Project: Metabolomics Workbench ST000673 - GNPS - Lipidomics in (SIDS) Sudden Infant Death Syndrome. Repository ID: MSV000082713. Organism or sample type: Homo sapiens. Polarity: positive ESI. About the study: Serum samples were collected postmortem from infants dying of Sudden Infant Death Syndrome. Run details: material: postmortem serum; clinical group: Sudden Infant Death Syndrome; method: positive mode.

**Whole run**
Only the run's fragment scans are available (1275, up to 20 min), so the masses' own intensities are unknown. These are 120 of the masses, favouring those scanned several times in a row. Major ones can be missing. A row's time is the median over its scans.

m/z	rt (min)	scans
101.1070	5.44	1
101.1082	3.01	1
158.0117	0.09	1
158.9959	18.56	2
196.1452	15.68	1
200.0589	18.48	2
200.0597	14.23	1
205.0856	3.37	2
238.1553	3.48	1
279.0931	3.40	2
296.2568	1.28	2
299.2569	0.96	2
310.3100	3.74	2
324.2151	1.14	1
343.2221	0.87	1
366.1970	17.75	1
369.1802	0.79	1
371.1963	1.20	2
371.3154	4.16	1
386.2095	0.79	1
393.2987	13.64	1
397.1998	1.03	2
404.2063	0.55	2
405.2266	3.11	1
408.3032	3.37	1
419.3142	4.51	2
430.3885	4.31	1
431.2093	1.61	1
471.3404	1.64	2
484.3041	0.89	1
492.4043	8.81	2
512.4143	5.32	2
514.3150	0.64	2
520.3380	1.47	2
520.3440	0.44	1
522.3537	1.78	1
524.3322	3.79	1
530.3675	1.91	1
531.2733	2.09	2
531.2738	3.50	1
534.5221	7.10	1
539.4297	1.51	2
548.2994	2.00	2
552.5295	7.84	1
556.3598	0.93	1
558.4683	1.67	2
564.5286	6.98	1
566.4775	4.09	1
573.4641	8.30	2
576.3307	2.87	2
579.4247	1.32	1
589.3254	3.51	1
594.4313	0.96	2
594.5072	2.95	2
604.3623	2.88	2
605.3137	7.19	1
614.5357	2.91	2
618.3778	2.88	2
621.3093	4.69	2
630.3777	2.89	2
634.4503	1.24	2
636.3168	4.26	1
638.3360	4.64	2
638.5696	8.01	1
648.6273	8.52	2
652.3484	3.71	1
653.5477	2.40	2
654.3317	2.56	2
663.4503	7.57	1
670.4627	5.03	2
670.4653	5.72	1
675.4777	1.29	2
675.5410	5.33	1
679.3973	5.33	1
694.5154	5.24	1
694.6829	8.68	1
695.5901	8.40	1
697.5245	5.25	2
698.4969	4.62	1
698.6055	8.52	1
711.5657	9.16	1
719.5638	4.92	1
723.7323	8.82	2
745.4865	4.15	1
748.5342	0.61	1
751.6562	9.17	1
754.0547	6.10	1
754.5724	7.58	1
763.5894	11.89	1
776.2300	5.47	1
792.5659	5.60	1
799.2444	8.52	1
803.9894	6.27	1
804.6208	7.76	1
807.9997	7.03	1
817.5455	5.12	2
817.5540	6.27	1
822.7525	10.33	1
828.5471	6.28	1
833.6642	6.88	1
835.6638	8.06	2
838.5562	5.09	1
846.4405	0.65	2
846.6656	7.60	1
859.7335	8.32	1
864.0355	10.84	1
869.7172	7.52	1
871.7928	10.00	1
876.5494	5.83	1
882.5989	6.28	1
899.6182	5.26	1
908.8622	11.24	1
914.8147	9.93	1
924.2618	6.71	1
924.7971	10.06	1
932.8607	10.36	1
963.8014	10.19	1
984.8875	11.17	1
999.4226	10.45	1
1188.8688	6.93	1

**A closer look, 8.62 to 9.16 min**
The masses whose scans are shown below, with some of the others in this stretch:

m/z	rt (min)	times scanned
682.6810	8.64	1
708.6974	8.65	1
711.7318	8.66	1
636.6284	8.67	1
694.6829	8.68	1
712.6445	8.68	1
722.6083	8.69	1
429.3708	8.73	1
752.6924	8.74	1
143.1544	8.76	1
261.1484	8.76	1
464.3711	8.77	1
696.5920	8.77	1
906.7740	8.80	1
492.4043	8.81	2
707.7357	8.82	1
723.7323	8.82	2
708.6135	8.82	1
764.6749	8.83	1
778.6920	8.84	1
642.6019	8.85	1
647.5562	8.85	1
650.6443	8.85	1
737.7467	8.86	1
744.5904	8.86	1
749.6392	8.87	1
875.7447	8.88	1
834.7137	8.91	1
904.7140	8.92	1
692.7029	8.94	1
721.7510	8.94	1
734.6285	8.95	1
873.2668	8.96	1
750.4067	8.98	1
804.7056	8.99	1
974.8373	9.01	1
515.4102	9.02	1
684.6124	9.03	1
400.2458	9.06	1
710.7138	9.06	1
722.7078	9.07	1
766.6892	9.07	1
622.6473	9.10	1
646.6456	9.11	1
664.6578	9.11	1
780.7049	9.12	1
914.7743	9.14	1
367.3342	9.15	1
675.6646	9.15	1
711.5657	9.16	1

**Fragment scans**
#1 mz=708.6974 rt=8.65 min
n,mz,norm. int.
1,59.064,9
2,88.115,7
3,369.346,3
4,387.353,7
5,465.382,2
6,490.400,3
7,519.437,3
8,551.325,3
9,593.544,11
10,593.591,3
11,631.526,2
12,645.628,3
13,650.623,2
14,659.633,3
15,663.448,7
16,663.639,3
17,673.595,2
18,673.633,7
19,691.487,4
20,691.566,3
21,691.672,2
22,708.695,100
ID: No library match. No confident formula. Mass differences fit NH3 to 691.672, C2H7N to 663.639.

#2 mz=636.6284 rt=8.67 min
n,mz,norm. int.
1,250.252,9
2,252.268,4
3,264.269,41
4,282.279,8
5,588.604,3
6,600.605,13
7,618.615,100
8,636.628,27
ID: Level 3: Cer 18:1;O2/23:0 | C41H81NO3 | [M+H]+. Double-bond positions are not determined.

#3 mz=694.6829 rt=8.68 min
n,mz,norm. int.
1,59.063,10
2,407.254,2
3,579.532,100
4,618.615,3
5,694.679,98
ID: Reads as inorganic or metal-containing ion. Estimated probability 0.80.

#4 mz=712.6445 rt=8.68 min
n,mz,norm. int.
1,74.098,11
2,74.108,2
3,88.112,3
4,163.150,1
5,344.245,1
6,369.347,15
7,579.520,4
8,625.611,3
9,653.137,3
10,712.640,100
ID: Ion formula probably C43H86NO6+. Estimated probability 0.50.

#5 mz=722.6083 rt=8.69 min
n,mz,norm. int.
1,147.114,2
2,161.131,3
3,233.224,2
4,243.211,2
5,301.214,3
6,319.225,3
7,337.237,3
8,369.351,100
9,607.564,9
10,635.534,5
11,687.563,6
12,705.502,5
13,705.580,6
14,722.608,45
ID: Fragment formulas: 705.580 C47H77O4+, 607.564 C39H75O4+, 369.351 C27H45+. Lipid CE 20:4;O2 (C47H76O4, [M+NH4]+); chains and positions are not fixed. Estimated probability 0.91.

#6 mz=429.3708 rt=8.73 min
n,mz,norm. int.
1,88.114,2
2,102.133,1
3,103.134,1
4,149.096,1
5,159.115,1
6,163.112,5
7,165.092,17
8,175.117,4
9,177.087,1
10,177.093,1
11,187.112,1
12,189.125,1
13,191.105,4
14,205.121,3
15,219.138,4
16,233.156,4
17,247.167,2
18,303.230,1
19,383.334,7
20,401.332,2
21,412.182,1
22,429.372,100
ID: Ion formula probably C29H49O2+. A better scan would help confirm this. Estimated probability 0.82.

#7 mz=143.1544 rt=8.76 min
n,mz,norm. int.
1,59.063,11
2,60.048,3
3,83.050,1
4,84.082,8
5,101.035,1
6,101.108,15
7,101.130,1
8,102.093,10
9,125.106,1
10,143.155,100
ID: Assigned product ions: 101.108 C5H13N2+, 84.082 C5H10N+. Ion C8H19N2+, likely [M+H]+ of C8H18N2; structure open.

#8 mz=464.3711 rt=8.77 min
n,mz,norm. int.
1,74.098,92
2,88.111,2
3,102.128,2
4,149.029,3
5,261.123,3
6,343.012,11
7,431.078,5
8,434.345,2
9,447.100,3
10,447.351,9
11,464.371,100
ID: Ion formula probably C28H50NO4+. This spectrum alone may not be enough to confirm it. Some main peaks are unassigned, so the spectrum may be mixed.

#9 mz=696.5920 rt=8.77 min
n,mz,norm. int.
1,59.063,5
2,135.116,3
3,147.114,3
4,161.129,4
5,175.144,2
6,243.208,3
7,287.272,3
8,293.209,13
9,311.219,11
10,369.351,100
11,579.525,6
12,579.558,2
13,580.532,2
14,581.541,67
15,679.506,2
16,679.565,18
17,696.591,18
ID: Fragment formulas: 679.565 C45H75O4+, 369.351 C27H45+, 293.209 C18H29O3+. The ion is C45H78NO4+. Estimated probability 0.96. Likely class: Steroids and steroid derivatives.

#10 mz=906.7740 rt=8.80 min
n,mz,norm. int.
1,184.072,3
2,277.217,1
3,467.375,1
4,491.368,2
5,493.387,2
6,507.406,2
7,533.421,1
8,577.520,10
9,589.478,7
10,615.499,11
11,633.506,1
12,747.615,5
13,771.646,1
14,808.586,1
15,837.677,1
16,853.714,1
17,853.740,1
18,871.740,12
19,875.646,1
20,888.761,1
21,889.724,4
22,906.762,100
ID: Assigned ions: 871.740 C55H99O7+, 747.615 C46H83O7+, 577.520 C37H69O4+, 507.406 C31H55O5+. Ion formula probably C55H104NO8+.

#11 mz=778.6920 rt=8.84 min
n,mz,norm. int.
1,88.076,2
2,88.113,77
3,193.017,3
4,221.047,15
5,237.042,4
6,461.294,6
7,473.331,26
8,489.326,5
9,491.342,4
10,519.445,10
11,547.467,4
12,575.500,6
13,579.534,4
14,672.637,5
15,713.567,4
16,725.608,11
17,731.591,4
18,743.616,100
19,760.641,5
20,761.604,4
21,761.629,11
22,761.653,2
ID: Ion formula probably C48H92NO6+.

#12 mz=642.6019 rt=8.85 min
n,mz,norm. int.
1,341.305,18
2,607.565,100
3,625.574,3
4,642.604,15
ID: Fragment formulas: 607.565 C39H75O4+, 341.305 C21H41O3+. Ion formula probably C39H80NO5+.

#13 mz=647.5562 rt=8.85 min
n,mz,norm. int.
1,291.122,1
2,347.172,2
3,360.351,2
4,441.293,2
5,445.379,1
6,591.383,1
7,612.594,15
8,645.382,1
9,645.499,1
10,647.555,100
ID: Ion formula probably C39H76NaO5+.

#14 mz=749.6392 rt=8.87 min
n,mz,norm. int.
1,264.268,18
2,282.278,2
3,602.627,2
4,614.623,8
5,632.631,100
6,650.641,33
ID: Ion formula probably C45H85N2O6+. This ion alone may not settle the call. Estimated probability 0.77.

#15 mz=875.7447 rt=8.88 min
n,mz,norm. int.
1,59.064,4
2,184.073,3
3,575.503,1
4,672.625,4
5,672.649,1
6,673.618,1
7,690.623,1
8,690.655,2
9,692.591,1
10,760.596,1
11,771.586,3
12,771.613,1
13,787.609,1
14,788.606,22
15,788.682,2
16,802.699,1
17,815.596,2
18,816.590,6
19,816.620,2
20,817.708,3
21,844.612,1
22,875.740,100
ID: Ion formula probably C53H99N2O7+. This ion alone may not settle the call.

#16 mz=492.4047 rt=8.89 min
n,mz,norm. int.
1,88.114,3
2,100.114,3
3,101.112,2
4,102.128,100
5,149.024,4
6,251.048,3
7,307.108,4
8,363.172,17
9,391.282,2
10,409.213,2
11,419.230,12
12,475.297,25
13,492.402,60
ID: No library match. Tentative formulas, best first: C30H54NO4+, score 0.19. Fragments with one fitting formula: 102.128 C6H16N+.

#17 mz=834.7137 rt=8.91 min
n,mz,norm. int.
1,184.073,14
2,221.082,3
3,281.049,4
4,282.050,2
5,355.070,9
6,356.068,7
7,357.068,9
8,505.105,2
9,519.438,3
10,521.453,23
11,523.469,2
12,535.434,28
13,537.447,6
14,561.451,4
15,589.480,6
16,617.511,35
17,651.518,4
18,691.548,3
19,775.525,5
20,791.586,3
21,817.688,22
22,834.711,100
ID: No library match. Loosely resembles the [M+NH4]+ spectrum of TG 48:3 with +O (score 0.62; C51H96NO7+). No confident formula. Mass differences fit NH3 to 817.688.

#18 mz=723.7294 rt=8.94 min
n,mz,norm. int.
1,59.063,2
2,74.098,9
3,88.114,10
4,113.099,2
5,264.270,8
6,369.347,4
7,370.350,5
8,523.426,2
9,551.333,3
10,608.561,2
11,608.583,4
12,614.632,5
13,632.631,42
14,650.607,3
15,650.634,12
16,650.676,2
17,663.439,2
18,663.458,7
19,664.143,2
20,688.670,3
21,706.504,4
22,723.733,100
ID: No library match. Tentative formulas, best first: C46H95N2O3+, score 0.09.

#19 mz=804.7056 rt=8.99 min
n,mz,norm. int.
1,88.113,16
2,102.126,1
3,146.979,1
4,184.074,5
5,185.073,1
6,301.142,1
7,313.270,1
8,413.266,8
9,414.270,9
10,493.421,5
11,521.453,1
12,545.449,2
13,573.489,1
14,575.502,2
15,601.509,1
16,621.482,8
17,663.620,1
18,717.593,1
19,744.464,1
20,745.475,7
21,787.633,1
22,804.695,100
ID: Fragments: 575.502 C37H67O4+, 573.489 C37H65O4+, 521.453 C33H61O4+, 413.266 C26H37O4+. The ion is C50H94NO6+.

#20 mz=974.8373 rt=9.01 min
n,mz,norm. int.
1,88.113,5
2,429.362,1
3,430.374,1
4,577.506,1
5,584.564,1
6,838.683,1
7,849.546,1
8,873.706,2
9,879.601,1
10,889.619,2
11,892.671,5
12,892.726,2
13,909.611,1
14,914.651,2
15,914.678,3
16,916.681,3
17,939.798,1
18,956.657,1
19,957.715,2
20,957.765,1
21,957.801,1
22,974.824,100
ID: Peaks explained: 584.564 C36H74NO4+, 577.506 C33H69O7+. Ion formula probably C60H112NO8+.

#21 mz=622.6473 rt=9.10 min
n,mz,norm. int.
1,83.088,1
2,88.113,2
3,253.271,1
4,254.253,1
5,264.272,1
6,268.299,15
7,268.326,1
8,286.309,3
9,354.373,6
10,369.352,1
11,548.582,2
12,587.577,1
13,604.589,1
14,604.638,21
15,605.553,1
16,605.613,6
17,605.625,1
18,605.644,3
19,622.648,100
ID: Assigned product ions: 604.638 C41H82NO+, 268.299 C18H38N+. Ion C41H84NO2+, likely [M+H]+ of C41H83NO2; structure open. Estimated probability 0.94. Likely class: Fatty Acyls.
Structure candidates for C41H83NO2 [M+H]+, most likely first:
CCCCCCCCCCCCCCCCCCCCCCC(=O)NC(C)C(O)CCCCCCCCCCCCCCC (in silico): 0.19
something else: 0.81

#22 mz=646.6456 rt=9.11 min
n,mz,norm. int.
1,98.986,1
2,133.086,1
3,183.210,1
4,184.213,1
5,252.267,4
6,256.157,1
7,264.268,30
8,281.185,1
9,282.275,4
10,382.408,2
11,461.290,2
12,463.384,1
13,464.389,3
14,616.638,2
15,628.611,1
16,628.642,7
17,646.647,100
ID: The ion is best explained as C43H84NO2+.

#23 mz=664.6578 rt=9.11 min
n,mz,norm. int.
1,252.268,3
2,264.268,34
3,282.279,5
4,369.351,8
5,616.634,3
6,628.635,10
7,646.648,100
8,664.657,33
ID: Fragments: 646.648 C43H84NO2+, 628.635 C43H82NO+, 264.268 C18H34N+. Cer 18:1;O2/25:0, C43H85NO3, [M+H]+; ceramide by its class-specific fragments.

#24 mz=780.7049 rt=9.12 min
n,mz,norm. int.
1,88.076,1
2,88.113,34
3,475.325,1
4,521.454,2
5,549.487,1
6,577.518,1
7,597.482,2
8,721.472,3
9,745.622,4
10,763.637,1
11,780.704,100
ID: Ion formula probably C48H94NO6+. A better scan would help confirm this.

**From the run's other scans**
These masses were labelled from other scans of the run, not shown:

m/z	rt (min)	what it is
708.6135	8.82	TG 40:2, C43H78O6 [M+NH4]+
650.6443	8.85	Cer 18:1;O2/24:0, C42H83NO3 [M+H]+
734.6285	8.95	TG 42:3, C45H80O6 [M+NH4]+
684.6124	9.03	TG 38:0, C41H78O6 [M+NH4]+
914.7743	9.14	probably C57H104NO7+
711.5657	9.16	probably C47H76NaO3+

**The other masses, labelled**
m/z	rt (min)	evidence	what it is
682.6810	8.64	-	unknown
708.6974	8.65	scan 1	unknown
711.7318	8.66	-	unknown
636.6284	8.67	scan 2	Cer 18:1;O2/23:0, C41H81NO3 [M+H]+
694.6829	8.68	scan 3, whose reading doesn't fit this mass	unknown
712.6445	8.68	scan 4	tentatively C43H86NO6+
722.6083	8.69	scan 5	CE 20:4;O2, C47H76O4 [M+NH4]+
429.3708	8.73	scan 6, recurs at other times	tentatively C29H49O2+ (perhaps background, or a peak's tail)
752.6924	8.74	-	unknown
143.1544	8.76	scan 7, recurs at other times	probably C8H18N2 [M+H]+ (perhaps background, or a peak's tail)
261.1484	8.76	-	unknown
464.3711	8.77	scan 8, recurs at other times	tentatively C28H50NO4+ (the spectrum may be mixed) (perhaps background, or a peak's tail)
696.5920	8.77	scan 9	C45H78NO4+
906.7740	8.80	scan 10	tentatively C55H104NO8+
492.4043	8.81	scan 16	unknown
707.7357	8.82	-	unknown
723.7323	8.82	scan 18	unknown
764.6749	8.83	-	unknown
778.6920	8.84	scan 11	tentatively C48H92NO6+
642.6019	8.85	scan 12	tentatively C39H80NO5+
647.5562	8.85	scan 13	tentatively C39H76NaO5+
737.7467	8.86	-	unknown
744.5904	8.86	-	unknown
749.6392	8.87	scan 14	tentatively C45H85N2O6+
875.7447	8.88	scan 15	tentatively C53H99N2O7+
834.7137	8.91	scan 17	unknown
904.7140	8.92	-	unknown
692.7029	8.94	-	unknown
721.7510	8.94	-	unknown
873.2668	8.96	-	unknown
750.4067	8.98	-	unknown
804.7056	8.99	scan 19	probably C50H94NO6+
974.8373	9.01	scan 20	tentatively C60H112NO8+
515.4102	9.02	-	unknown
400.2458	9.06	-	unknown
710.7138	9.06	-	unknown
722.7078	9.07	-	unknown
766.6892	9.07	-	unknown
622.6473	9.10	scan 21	probably C41H83NO2 [M+H]+
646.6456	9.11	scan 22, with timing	probably [M+H-H2O]+ of the molecule that gives 664.6578 (Cer 18:1;O2/25:0)
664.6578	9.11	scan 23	Cer 18:1;O2/25:0, C43H85NO3 [M+H]+
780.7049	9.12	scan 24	tentatively C48H94NO6+
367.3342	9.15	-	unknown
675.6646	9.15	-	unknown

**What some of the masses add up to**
- At 9.11 min, 2 masses probably come from one molecule, Cer 18:1;O2/25:0 (C43H85NO3): 664.6578 [M+H]+ and 646.6456 [M+H-H2O]+.